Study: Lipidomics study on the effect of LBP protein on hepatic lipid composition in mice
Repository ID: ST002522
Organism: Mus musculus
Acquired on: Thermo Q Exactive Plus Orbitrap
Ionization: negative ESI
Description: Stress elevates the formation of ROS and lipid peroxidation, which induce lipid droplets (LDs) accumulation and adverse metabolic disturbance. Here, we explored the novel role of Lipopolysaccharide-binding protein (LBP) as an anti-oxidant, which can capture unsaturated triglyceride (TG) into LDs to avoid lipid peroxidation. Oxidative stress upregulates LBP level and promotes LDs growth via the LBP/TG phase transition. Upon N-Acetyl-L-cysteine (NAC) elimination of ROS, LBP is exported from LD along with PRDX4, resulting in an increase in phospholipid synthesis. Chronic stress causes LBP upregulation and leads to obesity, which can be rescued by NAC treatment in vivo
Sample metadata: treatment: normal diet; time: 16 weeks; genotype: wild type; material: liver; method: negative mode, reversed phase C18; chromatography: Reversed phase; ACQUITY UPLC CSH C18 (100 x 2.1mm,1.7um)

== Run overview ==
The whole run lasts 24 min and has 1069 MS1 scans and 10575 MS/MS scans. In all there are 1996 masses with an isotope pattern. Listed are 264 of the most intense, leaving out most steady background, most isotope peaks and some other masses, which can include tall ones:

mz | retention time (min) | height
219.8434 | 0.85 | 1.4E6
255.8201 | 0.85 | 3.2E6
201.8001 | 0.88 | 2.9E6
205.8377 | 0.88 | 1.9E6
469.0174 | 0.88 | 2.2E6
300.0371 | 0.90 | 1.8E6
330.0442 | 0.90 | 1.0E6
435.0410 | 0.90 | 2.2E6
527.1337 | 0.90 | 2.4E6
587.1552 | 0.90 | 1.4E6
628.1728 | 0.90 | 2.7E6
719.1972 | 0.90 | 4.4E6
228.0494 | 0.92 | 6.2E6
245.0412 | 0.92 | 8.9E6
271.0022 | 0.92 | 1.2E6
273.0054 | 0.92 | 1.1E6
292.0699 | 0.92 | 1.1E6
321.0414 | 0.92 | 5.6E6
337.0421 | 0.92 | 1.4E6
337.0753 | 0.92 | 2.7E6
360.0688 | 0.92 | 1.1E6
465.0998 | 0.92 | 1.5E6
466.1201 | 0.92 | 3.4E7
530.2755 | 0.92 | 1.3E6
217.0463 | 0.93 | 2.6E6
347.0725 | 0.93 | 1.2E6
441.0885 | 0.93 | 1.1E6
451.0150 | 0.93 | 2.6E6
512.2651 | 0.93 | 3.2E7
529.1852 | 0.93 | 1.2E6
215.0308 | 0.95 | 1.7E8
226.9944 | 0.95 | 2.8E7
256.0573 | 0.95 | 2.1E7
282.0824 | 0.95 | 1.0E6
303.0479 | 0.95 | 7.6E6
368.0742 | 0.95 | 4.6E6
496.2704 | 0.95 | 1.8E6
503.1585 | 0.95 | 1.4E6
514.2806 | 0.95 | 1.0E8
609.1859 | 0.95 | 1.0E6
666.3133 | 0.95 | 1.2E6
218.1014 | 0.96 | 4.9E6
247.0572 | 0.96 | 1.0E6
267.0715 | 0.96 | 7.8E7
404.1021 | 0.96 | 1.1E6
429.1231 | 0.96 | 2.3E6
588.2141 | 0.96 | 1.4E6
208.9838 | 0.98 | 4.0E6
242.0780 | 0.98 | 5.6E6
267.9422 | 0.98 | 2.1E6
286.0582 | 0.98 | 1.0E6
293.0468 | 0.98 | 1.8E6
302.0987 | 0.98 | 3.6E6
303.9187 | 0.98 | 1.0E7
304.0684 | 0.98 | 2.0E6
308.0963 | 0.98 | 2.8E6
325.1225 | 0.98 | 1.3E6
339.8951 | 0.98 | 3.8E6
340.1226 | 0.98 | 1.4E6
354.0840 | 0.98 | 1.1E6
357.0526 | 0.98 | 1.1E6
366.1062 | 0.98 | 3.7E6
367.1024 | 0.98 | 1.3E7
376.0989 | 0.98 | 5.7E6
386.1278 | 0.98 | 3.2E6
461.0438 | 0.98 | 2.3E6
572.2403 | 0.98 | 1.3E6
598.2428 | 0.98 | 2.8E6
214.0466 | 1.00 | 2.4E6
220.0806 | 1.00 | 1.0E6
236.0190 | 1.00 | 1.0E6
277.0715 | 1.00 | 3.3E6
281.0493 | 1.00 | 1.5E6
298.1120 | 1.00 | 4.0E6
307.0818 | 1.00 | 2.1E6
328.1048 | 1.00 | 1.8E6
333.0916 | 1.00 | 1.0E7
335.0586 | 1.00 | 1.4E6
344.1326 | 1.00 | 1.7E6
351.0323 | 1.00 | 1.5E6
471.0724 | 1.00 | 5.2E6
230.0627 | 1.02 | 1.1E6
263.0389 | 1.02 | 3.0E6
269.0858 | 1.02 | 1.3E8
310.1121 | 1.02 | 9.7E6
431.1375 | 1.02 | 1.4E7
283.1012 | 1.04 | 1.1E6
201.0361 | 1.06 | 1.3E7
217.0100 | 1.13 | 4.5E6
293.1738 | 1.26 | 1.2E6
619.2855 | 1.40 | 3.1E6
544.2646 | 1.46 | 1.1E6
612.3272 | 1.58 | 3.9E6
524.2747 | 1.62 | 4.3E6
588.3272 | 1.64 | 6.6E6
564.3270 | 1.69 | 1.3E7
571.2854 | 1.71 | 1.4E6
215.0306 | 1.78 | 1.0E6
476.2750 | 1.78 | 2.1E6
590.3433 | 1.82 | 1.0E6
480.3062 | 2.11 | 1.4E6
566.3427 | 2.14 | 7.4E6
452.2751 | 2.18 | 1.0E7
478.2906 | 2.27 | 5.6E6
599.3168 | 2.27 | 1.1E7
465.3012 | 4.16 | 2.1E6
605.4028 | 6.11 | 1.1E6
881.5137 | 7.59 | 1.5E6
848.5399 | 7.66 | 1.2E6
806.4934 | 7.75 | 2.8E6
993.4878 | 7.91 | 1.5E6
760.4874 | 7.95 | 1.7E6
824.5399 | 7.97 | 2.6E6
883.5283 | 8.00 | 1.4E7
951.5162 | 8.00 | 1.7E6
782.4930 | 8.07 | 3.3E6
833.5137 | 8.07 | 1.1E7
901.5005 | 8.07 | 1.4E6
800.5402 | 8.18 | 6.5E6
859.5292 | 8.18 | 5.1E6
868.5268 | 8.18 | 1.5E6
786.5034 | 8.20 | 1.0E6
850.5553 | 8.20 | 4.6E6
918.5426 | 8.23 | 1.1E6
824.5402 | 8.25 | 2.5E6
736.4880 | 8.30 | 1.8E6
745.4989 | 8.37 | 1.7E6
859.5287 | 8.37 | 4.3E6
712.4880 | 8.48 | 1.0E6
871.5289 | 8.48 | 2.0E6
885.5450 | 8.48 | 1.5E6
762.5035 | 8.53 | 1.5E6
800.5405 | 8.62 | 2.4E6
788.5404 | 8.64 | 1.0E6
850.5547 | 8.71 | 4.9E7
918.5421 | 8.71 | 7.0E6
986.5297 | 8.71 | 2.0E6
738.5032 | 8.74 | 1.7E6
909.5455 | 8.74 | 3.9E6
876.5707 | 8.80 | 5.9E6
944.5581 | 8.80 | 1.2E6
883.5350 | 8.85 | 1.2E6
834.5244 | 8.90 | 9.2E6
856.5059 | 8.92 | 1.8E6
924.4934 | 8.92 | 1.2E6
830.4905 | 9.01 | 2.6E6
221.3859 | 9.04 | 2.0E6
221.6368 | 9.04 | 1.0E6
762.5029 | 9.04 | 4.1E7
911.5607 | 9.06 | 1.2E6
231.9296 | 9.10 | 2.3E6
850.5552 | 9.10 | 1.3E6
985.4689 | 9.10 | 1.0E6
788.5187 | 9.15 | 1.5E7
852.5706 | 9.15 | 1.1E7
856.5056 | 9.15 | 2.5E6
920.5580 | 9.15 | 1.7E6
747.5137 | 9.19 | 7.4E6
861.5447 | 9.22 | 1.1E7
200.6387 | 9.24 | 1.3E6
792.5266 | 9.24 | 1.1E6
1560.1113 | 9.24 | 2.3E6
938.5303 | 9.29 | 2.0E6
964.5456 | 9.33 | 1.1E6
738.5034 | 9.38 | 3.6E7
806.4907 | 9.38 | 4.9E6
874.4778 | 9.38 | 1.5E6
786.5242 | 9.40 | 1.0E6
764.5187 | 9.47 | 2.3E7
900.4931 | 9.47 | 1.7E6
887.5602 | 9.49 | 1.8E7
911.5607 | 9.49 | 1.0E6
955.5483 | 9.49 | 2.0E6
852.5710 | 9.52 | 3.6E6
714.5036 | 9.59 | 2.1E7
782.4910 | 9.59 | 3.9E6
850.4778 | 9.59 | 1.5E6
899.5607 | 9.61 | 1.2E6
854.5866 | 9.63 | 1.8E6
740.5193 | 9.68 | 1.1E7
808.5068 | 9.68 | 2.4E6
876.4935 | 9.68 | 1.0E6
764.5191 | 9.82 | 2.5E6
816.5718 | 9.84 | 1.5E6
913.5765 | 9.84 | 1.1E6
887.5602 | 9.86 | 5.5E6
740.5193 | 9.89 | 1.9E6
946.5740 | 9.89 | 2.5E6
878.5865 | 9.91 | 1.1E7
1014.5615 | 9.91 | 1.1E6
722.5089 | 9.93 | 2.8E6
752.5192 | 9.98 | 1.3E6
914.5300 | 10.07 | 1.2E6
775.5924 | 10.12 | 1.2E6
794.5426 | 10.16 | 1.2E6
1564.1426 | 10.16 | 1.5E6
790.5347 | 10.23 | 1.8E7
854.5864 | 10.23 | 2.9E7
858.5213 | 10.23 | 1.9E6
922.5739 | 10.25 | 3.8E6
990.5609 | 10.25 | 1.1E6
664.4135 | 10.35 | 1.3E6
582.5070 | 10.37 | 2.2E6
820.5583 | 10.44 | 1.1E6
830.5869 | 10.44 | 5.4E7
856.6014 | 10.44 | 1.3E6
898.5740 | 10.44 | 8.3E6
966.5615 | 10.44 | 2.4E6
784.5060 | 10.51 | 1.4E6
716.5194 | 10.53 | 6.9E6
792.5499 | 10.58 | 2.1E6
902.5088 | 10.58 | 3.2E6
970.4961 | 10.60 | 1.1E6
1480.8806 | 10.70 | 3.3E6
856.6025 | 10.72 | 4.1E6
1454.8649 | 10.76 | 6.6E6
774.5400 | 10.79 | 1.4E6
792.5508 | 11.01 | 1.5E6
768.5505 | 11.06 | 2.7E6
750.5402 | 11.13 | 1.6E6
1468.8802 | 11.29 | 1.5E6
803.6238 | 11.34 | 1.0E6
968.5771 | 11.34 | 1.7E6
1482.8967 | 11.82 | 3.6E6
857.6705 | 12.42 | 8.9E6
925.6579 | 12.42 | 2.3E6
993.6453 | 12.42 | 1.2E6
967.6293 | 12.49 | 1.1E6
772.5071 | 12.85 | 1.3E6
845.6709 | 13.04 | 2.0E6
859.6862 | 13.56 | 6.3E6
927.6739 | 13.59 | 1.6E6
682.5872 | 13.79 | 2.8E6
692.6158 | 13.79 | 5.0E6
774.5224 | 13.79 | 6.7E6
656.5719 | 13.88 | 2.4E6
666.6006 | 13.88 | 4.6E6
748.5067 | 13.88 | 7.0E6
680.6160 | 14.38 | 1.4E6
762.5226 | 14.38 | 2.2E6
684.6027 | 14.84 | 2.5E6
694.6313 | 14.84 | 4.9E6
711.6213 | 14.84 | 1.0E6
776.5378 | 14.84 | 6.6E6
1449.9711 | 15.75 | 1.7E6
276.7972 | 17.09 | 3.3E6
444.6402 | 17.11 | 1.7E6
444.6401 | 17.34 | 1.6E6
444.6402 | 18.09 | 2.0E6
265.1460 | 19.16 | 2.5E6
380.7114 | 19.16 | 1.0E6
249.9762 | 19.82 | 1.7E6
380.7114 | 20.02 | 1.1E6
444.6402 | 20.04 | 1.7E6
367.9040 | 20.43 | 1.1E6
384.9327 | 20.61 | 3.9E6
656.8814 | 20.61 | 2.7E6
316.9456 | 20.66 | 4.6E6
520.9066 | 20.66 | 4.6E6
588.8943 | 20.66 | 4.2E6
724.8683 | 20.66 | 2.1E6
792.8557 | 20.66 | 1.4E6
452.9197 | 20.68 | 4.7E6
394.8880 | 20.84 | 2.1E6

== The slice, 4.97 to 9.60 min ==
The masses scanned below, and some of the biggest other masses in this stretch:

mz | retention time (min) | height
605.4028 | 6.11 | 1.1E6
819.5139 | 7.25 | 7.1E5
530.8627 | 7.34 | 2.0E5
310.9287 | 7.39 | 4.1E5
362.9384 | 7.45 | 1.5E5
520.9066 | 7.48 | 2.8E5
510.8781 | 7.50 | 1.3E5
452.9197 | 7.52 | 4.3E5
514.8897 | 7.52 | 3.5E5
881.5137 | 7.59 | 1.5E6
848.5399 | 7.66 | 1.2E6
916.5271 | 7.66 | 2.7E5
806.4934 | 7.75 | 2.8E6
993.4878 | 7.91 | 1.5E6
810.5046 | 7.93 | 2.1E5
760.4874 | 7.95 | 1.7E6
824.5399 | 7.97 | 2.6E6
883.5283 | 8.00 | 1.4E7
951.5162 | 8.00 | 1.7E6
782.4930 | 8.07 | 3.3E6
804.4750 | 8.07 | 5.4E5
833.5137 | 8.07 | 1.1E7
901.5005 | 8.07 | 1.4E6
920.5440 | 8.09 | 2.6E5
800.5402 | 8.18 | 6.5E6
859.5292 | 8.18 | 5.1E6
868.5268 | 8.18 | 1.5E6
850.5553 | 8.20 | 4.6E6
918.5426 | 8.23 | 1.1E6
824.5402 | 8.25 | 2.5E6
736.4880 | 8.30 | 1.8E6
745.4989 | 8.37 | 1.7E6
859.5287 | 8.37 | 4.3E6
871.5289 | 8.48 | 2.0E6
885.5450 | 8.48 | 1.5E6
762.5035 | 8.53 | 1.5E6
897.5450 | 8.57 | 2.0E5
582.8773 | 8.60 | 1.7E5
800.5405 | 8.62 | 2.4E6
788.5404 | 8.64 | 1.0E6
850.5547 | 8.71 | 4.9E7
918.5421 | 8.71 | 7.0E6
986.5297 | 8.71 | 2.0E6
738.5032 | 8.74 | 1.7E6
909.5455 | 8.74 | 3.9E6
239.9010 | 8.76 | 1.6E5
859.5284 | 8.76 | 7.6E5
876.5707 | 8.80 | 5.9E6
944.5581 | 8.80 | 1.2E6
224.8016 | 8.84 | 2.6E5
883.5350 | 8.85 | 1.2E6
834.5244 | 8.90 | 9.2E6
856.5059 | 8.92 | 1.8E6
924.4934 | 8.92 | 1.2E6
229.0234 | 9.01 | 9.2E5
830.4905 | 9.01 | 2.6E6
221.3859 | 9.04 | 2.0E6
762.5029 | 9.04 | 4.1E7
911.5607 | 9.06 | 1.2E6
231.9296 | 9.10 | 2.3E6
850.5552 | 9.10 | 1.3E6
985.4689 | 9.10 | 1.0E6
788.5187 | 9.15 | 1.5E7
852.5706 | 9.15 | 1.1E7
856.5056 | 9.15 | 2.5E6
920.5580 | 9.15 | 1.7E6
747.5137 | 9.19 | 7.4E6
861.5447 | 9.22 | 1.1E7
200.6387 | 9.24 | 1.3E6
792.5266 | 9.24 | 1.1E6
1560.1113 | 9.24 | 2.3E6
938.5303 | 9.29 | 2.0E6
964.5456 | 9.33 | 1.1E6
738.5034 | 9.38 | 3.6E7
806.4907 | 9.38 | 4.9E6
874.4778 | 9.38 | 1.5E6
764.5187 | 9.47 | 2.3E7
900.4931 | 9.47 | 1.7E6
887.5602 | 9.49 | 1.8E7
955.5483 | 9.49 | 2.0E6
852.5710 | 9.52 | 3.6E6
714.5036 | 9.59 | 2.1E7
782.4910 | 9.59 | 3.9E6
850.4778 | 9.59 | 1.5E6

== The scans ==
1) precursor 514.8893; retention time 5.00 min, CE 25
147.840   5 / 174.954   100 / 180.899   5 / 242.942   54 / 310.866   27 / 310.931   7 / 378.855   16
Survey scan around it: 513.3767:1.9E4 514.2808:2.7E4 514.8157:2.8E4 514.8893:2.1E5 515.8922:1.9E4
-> Reads as inorganic or metal-containing ion. Confidence 0.80.

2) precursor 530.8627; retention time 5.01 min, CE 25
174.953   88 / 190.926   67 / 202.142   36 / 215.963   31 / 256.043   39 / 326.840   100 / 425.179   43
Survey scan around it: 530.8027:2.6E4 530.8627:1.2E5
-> Reads as inorganic or metal-containing ion. Confidence 0.80.

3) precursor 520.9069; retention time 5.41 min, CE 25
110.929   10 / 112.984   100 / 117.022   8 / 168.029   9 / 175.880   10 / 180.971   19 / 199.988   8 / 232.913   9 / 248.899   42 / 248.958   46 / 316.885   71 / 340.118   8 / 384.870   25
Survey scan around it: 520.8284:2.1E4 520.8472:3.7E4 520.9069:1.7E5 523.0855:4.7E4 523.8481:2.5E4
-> Reads as inorganic or metal-containing ion. Confidence 0.80.

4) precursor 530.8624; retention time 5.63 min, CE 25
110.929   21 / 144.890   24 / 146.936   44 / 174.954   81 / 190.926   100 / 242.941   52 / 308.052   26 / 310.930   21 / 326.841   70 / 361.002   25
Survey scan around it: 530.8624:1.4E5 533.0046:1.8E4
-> Reads as inorganic or metal-containing ion. Confidence 0.80.

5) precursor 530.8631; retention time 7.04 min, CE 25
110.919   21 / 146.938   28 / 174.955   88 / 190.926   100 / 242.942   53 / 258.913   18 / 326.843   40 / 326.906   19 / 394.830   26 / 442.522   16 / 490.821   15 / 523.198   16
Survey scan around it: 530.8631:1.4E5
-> Reads as inorganic or metal-containing ion. Confidence 0.80.

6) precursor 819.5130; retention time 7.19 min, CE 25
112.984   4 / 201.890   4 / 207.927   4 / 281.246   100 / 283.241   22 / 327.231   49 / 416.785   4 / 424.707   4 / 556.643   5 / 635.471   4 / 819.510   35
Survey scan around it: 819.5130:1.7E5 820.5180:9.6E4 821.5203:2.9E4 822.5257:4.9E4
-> C46H76O10P-; most likely C46H77O10P as [M-H]-. No structure assigned. Confidence 0.99.
Annotated peaks: 819.510: C46H76O10P- precursor | 327.231: C22H31O2- | 283.241: C21H31- | 281.246: C18H33O2-

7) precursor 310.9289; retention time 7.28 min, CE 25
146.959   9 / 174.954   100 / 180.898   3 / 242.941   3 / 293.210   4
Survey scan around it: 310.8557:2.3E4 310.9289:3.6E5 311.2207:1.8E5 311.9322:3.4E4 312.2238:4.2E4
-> Reads as inorganic or metal-containing ion. Confidence 0.80.

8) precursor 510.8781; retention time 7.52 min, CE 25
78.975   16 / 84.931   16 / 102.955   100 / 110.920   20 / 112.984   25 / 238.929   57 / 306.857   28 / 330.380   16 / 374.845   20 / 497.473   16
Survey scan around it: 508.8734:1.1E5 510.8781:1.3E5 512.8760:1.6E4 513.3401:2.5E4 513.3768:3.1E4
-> Reads as inorganic or metal-containing ion. Confidence 0.80.

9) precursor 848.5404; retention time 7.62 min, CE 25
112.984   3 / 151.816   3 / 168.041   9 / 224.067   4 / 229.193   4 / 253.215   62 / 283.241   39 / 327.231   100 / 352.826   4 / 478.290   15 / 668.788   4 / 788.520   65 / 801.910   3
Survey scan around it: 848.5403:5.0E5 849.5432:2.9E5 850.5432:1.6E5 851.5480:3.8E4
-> Level 3: PC 16:1_22:6 | C46H78NO8P | [M+HCOO]-.
Annotated peaks: 788.520: C45H75NO8P- | 478.290: C23H45NO7P- | 327.231: C22H31O2- | 283.241: C21H31- | 253.215: C16H29O2- | 168.041: C4H11NO4P-

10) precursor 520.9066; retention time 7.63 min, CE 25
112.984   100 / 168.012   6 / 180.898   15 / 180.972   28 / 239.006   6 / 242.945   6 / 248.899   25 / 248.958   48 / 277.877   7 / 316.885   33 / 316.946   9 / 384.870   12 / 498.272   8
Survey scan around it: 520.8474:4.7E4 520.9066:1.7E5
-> Reads as inorganic or metal-containing ion. Confidence 0.80.

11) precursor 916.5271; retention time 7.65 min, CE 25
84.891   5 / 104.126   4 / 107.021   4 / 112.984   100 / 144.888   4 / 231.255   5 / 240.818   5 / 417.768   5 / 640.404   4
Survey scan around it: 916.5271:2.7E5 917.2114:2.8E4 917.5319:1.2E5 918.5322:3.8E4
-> Appears at about the same time as scan 9, and together they fit one molecule, C46H78NO8P, as [M+HCOO]- there and [M+HCOO+HCOONa]- here. The ion is then C48H80NNaO12P-.
Annotated peaks: 112.984: C2H2NaO4-

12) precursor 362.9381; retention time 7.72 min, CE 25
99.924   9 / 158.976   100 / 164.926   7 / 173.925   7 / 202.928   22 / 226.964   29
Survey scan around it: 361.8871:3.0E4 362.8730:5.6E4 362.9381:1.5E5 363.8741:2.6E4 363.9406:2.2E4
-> Reads as inorganic or metal-containing ion. Confidence 0.80.

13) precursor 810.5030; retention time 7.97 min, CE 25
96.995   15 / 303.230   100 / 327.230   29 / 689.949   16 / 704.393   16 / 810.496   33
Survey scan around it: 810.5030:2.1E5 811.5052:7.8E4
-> C47H73NO8P-; most likely C47H74NO8P as [M-H]-. No structure assigned. Confidence 0.86.
Annotated peaks: 810.496: C47H73NO8P- precursor | 327.230: C22H31O2- | 303.230: C20H31O2-

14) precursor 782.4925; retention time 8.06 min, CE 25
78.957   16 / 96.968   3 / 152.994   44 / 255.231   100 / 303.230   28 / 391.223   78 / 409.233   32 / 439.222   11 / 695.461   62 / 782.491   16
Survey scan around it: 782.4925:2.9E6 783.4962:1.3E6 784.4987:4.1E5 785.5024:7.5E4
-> Level 3: PS 16:0_20:4 | C42H74NO10P | [M-H]-.
Annotated peaks: 782.491: C42H73NO10P- precursor | 695.461: C39H68O8P- | 439.222: C23H36O6P- | 409.233: C19H38O7P- | 391.223: C19H36O6P- | 303.230: C20H31O2- | 255.231: C16H31O2- | 152.994: C3H6O5P-

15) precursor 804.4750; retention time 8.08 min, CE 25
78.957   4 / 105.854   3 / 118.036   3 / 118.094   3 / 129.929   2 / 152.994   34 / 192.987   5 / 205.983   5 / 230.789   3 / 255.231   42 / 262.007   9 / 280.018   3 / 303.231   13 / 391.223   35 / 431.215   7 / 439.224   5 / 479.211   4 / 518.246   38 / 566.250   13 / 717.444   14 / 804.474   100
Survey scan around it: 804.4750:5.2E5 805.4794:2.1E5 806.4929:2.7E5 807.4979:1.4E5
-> Elutes with scan 14, and the two masses fit one molecule, C42H74NO10P, as [M-H]- there and [M+Na-2H]- here. [M+Na-2H]- of PS 36:4, C42H74NO10P. This ion alone may not settle the call. Confidence 0.93.
Annotated peaks: 804.474: C42H72NNaO10P- precursor | 518.246: C22H42NNaO9P- | 439.224: C30H31O3- | 431.215: C19H37NaO7P- | 303.231: C20H31O2- | 280.018: C6H12NNaO8P- | 262.007: C6H10NNaO7P- | 255.231: C16H31O2- | 205.983: C3H6NNaO6P- | 192.987: C3H7NaO6P-

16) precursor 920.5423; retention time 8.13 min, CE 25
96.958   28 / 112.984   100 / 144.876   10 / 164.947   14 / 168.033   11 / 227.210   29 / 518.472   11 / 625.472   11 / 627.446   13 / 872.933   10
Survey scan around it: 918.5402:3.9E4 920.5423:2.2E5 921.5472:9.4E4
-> Ion formula probably C50H81NO12P-. What was isolated is the M+2 isotope of that ion.

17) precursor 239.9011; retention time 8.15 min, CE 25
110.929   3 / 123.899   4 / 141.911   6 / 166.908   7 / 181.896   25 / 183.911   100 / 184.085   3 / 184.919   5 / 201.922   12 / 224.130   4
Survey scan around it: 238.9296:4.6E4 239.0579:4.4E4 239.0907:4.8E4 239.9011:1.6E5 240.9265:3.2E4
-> Reads as inorganic or metal-containing ion. Confidence 0.80.

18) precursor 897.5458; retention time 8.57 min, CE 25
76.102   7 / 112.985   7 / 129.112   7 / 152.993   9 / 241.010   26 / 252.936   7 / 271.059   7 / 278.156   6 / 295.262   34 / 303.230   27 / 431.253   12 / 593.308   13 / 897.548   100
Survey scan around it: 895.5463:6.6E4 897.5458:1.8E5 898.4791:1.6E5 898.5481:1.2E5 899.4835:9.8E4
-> PI 19:1_20:4, C48H83O13P, [M-H]-; phosphatidylinositol by its class-specific fragments.
Annotated peaks: 897.548: C48H82O13P- precursor | 431.253: C22H40O6P- | 303.230: C20H31O2- | 295.262: C19H35O2- | 271.059: C15H11O5- | 241.010: C6H10O8P-

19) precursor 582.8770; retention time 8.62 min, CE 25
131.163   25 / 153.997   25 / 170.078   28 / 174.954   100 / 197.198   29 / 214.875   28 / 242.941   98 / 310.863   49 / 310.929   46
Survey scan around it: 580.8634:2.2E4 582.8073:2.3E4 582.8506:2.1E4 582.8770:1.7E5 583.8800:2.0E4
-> Reads as inorganic or metal-containing ion. Confidence 0.80.

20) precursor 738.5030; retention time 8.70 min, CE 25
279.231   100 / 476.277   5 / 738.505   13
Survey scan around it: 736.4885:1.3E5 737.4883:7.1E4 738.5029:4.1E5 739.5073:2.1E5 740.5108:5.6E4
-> C41H73NO8P-; most likely C41H74NO8P as [M-H]-. No structure assigned. Confidence 0.98.
Annotated peaks: 738.505: C41H73NO8P- precursor | 279.231: C18H31O2-

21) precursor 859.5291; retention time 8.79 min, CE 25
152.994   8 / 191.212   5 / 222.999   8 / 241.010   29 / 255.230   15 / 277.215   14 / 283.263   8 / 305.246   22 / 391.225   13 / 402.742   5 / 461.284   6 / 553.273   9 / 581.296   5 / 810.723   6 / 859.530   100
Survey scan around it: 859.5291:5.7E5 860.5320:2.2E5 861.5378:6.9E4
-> Lipid: PI 36:3 (C45H81O13P, [M-H]-).
Annotated peaks: 859.530: C45H80O13P- precursor | 553.273: C25H46O11P- | 461.284: C20H46O9P- | 391.225: C26H31O3- | 305.246: C20H33O2- | 283.263: C18H35O2- | 277.215: C18H29O2- | 255.230: C16H31O2- | 241.010: C6H10O8P- | 222.999: C6H8O7P- | 152.994: C3H6O5P-

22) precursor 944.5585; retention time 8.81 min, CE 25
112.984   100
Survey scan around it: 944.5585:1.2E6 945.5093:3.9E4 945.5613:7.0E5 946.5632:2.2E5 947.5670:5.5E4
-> The ion is C50H84NNaO12P-. This ion alone may not settle the call. Confidence 0.96.
Annotated peaks: 112.984: C2H2NaO4-

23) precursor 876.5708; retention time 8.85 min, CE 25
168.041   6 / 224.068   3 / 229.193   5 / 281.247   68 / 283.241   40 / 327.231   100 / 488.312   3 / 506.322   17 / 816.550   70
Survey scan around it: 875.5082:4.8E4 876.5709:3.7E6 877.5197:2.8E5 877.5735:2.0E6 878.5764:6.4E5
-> PC 18:1_22:6, C48H82NO8P, [M+HCOO]-; phosphatidylcholine by its class-specific fragments.
Annotated peaks: 816.550: C47H79NO8P- | 327.231: C22H31O2- | 283.241: C21H31- | 281.247: C18H33O2- | 229.193: C17H25- | 168.041: C4H11NO4P-

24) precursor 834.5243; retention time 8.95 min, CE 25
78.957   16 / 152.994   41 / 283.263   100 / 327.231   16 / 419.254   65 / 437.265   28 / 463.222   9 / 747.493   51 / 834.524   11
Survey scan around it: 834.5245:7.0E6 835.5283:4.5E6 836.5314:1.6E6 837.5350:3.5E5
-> [M-H]- of PS 18:0_22:6, C46H78NO10P (rule-based lipid annotation). Chain lengths come from the fragments; sn-positions and double-bond positions are open.
Annotated peaks: 834.524: C46H77NO10P- precursor | 747.493: C43H72O8P- | 463.222: C25H36O6P- | 419.254: C21H40O6P- | 327.231: C22H31O2- | 283.263: C18H35O2- | 152.994: C3H6O5P-

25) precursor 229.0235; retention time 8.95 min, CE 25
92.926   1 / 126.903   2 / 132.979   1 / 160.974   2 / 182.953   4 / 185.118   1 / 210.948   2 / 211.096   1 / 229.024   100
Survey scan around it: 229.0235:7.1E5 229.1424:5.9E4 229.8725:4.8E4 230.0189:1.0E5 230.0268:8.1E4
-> Reads as inorganic or metal-containing ion. Confidence 0.80.

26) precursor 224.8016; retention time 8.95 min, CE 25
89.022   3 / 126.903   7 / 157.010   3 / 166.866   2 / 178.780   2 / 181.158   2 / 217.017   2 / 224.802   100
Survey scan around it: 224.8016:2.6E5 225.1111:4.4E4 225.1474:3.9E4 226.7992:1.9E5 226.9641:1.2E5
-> Reads as inorganic or metal-containing ion. This scan alone may not settle the call. Confidence 0.78.

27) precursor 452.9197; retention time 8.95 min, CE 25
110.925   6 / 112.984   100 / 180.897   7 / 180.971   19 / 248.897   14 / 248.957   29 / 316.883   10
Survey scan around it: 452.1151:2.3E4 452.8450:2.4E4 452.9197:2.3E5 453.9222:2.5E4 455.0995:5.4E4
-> Reads as inorganic or metal-containing ion. Confidence 0.80.

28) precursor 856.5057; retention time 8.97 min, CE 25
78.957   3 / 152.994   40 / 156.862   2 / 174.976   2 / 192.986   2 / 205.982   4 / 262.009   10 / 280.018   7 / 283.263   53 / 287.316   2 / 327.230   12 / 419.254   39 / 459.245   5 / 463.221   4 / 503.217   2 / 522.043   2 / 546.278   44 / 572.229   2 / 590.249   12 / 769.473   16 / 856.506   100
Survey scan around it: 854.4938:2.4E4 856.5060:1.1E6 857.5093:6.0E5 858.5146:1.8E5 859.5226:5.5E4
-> Appears at about the same time as scan 24, and the two masses fit one molecule, C46H78NO10P, as [M-H]- there and [M+Na-2H]- here. So this ion is probably C46H76NNaO10P-.
Annotated peaks: 856.506: C46H76NNaO10P- precursor | 590.249: C30H41NO9P- | 503.217: C27H36O7P- | 459.245: C21H41NaO7P- | 327.230: C22H31O2- | 283.263: C18H35O2- | 280.018: C6H12NNaO8P- | 205.982: C3H6NNaO6P-

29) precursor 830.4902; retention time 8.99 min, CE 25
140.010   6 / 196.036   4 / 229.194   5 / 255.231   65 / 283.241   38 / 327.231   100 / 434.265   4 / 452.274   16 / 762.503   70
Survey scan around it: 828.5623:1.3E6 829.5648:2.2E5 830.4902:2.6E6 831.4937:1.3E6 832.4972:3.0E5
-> [M-H+HCOONa]- of PE 38:6, C43H74NO8P. This ion alone may not settle the call. Confidence 0.90.
Annotated peaks: 762.503: C43H73NO8P- | 327.231: C22H31O2- | 283.241: C21H31- | 255.231: C16H31O2- | 229.194: C17H25-

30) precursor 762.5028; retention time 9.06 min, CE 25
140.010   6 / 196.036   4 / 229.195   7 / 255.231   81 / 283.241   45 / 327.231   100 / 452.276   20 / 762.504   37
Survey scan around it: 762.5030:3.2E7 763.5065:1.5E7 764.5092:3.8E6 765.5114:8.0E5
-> Comes out with scan 29, and the two masses fit one molecule, C43H74NO8P, as [M-H+HCOONa]- there and [M-H]- here. Lipid: PE 16:0_22:6 (C43H74NO8P, [M-H]-).
Annotated peaks: 762.504: C43H73NO8P- precursor | 327.231: C22H31O2- | 283.241: C21H31- | 255.231: C16H31O2- | 229.195: C17H25- | 140.010: C2H7NO4P-

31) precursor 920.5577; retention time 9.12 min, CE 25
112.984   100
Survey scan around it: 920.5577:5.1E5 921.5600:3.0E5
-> The ion is C48H84NNaO12P-. This ion alone may not settle the call. Confidence 0.96.
Annotated peaks: 112.984: C2H2NaO4-

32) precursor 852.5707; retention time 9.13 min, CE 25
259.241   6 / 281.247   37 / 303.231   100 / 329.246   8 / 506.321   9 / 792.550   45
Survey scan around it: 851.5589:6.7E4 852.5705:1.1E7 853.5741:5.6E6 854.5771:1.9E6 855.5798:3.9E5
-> Lipid: PC 18:1_20:4 (C46H82NO8P, [M+HCOO]-).
Annotated peaks: 792.550: C45H79NO8P- | 506.321: C25H49NO7P- | 329.246: C22H33O2- | 303.231: C20H31O2- | 281.247: C18H33O2- | 259.241: C19H31-

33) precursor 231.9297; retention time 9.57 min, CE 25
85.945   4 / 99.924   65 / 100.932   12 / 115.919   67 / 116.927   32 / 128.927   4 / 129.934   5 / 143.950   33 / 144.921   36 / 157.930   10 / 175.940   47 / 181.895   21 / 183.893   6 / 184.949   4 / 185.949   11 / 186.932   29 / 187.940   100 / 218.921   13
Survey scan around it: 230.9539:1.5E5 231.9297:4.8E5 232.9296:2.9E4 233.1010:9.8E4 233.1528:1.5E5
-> Reads as inorganic or metal-containing ion. Confidence 0.80.

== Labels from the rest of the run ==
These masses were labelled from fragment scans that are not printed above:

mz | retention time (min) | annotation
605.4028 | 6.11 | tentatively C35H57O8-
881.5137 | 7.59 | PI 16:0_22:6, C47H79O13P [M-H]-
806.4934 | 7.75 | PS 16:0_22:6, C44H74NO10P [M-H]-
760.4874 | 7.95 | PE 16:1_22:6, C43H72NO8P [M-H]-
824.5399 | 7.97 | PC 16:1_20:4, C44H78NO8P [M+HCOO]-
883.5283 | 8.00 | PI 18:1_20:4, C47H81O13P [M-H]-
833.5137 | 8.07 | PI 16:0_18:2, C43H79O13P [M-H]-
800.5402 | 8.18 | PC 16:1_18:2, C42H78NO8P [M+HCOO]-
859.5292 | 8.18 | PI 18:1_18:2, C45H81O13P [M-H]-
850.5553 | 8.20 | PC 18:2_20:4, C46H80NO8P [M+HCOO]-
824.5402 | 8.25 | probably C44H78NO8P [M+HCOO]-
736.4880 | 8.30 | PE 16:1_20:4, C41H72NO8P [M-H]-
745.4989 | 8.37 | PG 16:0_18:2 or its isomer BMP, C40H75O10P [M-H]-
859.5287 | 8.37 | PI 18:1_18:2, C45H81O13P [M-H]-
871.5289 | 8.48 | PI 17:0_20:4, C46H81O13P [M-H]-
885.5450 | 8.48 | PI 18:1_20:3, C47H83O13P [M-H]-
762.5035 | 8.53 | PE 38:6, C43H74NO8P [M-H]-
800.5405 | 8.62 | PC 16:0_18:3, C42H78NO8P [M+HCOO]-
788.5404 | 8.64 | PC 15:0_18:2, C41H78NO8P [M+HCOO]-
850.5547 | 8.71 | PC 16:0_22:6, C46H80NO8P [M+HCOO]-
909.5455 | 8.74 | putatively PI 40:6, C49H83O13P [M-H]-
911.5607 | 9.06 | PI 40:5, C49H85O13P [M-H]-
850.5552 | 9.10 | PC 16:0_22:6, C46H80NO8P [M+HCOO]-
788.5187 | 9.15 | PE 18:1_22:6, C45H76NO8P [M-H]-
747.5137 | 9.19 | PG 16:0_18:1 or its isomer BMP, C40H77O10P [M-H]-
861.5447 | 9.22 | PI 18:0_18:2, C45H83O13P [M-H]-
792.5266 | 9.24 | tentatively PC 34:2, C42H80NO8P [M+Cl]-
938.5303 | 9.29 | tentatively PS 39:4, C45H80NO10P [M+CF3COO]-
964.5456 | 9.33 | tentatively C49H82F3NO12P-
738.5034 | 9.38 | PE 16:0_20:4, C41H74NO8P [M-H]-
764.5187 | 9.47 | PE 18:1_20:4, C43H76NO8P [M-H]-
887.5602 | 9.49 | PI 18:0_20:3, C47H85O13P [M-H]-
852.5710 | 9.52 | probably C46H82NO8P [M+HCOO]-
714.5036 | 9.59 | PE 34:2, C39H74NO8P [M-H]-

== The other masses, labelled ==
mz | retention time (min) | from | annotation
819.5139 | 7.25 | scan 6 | probably C46H77O10P [M-H]-
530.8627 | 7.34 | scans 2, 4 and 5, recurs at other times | probably an inorganic or metal-containing ion (perhaps background, or a peak's tail)
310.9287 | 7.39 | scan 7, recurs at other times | probably an inorganic or metal-containing ion (perhaps background, or a peak's tail)
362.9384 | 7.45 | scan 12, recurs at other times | probably an inorganic or metal-containing ion (perhaps background, or a peak's tail)
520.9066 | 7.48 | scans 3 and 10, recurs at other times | probably an inorganic or metal-containing ion (perhaps background, or a peak's tail)
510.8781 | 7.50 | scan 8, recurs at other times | probably an inorganic or metal-containing ion (perhaps background, or a peak's tail)
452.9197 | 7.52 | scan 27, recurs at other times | probably an inorganic or metal-containing ion (perhaps background, or a peak's tail)
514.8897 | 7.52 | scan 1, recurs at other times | probably an inorganic or metal-containing ion (perhaps background, or a peak's tail)
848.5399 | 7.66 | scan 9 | PC 16:1_22:6, C46H78NO8P [M+HCOO]-
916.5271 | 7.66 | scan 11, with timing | probably [M+HCOO+HCOONa]- of the molecule that gives 848.5399 (PC 16:1_22:6)
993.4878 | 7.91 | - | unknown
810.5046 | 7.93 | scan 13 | probably C47H74NO8P [M-H]-
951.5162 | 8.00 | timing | probably [M-H+HCOONa]- of the molecule that gives 883.5283 (PI 18:1_20:4)
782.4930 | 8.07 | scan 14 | PS 16:0_20:4, C42H74NO10P [M-H]-
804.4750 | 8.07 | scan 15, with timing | probably [M+Na-2H]- of the molecule that gives 782.4930 (PS 16:0_20:4)
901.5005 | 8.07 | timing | probably [M-H+HCOONa]- of the molecule that gives 833.5137 (PI 16:0_18:2)
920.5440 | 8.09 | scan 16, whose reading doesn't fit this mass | unknown
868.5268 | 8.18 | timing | probably [M+HCOO+HCOONa]- of the molecule that gives 800.5402 (PC 16:1_18:2)
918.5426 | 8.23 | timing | probably [M+HCOO+HCOONa]- of the molecule that gives 850.5553 (PC 18:2_20:4)
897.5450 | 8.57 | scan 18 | PI 19:1_20:4, C48H83O13P [M-H]-
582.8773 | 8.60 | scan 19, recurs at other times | probably an inorganic or metal-containing ion (perhaps background, or a peak's tail)
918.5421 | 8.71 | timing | probably [M+HCOO+HCOONa]- of the molecule that gives 850.5547 (PC 16:0_22:6)
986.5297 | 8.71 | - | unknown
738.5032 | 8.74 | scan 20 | probably C41H74NO8P [M-H]-
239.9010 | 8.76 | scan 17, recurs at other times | probably an inorganic or metal-containing ion (perhaps background, or a peak's tail)
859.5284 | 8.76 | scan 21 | PI 36:3, C45H81O13P [M-H]-
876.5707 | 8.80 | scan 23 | PC 18:1_22:6, C48H82NO8P [M+HCOO]-
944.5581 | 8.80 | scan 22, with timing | probably [M+HCOO+HCOONa]- of the molecule that gives 876.5707 (PC 18:1_22:6)
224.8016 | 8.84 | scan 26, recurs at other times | probably an inorganic or metal-containing ion (perhaps background, or a peak's tail)
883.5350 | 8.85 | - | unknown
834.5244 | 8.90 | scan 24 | PS 18:0_22:6, C46H78NO10P [M-H]-
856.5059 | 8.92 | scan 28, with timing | probably [M+Na-2H]- of the molecule that gives 834.5244 (PS 18:0_22:6)
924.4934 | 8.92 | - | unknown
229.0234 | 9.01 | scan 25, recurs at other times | probably an inorganic or metal-containing ion (perhaps background, or a peak's tail)
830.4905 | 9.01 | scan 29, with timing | probably [M-H+HCOONa]- of the molecule that gives 762.5029 (PE 16:0_22:6)
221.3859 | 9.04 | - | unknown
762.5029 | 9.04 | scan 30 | PE 16:0_22:6, C43H74NO8P [M-H]-
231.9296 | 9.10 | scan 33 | probably an inorganic or metal-containing ion
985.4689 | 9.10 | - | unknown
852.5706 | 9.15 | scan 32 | PC 18:1_20:4, C46H82NO8P [M+HCOO]-
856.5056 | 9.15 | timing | probably [M-H+HCOONa]- of the molecule that gives 788.5187 (PE 18:1_22:6)
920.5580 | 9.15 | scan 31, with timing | probably [M+HCOO+HCOONa]- of the molecule that gives 852.5706 (PC 18:1_20:4)
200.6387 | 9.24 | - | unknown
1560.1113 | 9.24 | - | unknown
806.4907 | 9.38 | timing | probably [M-H+HCOONa]- of the molecule that gives 738.5034 (PE 16:0_20:4)
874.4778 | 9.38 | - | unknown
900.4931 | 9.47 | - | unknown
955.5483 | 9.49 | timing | probably [M-H+HCOONa]- of the molecule that gives 887.5602 (PI 18:0_20:3)
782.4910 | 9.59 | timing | probably [M-H+HCOONa]- of the molecule that gives 714.5036 (PE 34:2)
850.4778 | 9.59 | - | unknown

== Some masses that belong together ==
- At 7.66 min, 2 masses probably come from one molecule, PC 16:1_22:6 (C46H78NO8P): 848.5399 [M+HCOO]- and 916.5271 [M+HCOO+HCOONa]-.
- At 8.00 min, 2 masses probably come from one molecule, PI 18:1_20:4 (C47H81O13P): 883.5283 [M-H]- and 951.5162 [M-H+HCOONa]-.
- At 8.07 min, 2 masses probably come from one molecule, PS 16:0_20:4 (C42H74NO10P): 782.4930 [M-H]- and 804.4750 [M+Na-2H]-.
- At 8.07 min, 2 masses probably come from one molecule, PI 16:0_18:2 (C43H79O13P): 833.5137 [M-H]- and 901.5005 [M-H+HCOONa]-.
- At 8.18 min, 2 masses probably come from one molecule, PC 16:1_18:2 (C42H78NO8P): 800.5402 [M+HCOO]- and 868.5268 [M+HCOO+HCOONa]-.
- At 8.20 min, 2 masses probably come from one molecule, PC 18:2_20:4 (C46H80NO8P): 850.5553 [M+HCOO]- and 918.5426 [M+HCOO+HCOONa]-.
- At 8.71 min, 2 masses probably come from one molecule, PC 16:0_22:6 (C46H80NO8P): 850.5547 [M+HCOO]- and 918.5421 [M+HCOO+HCOONa]-.
- At 8.80 min, 2 masses probably come from one molecule, PC 18:1_22:6 (C48H82NO8P): 876.5707 [M+HCOO]- and 944.5581 [M+HCOO+HCOONa]-.
- At 8.90 min, 2 masses probably come from one molecule, PS 18:0_22:6 (C46H78NO10P): 834.5244 [M-H]- and 856.5059 [M+Na-2H]-.
- At 9.04 min, 2 masses probably come from one molecule, PE 16:0_22:6 (C43H74NO8P): 762.5029 [M-H]- and 830.4905 [M-H+HCOONa]-.
- At 9.15 min, 2 masses probably come from one molecule, PC 18:1_20:4 (C46H82NO8P): 852.5706 [M+HCOO]- and 920.5580 [M+HCOO+HCOONa]-.
- At 9.15 min, 2 masses probably come from one molecule, PE 18:1_22:6 (C45H76NO8P): 788.5187 [M-H]- and 856.5056 [M-H+HCOONa]-.
- At 9.38 min, 2 masses probably come from one molecule, PE 16:0_20:4 (C41H74NO8P): 738.5034 [M-H]- and 806.4907 [M-H+HCOONa]-.
- At 9.49 min, 2 masses probably come from one molecule, PI 18:0_20:3 (C47H85O13P): 887.5602 [M-H]- and 955.5483 [M-H+HCOONa]-.
- At 9.59 min, 2 masses probably come from one molecule, PE 34:2 (C39H74NO8P): 714.5036 [M-H]- and 782.4910 [M-H+HCOONa]-.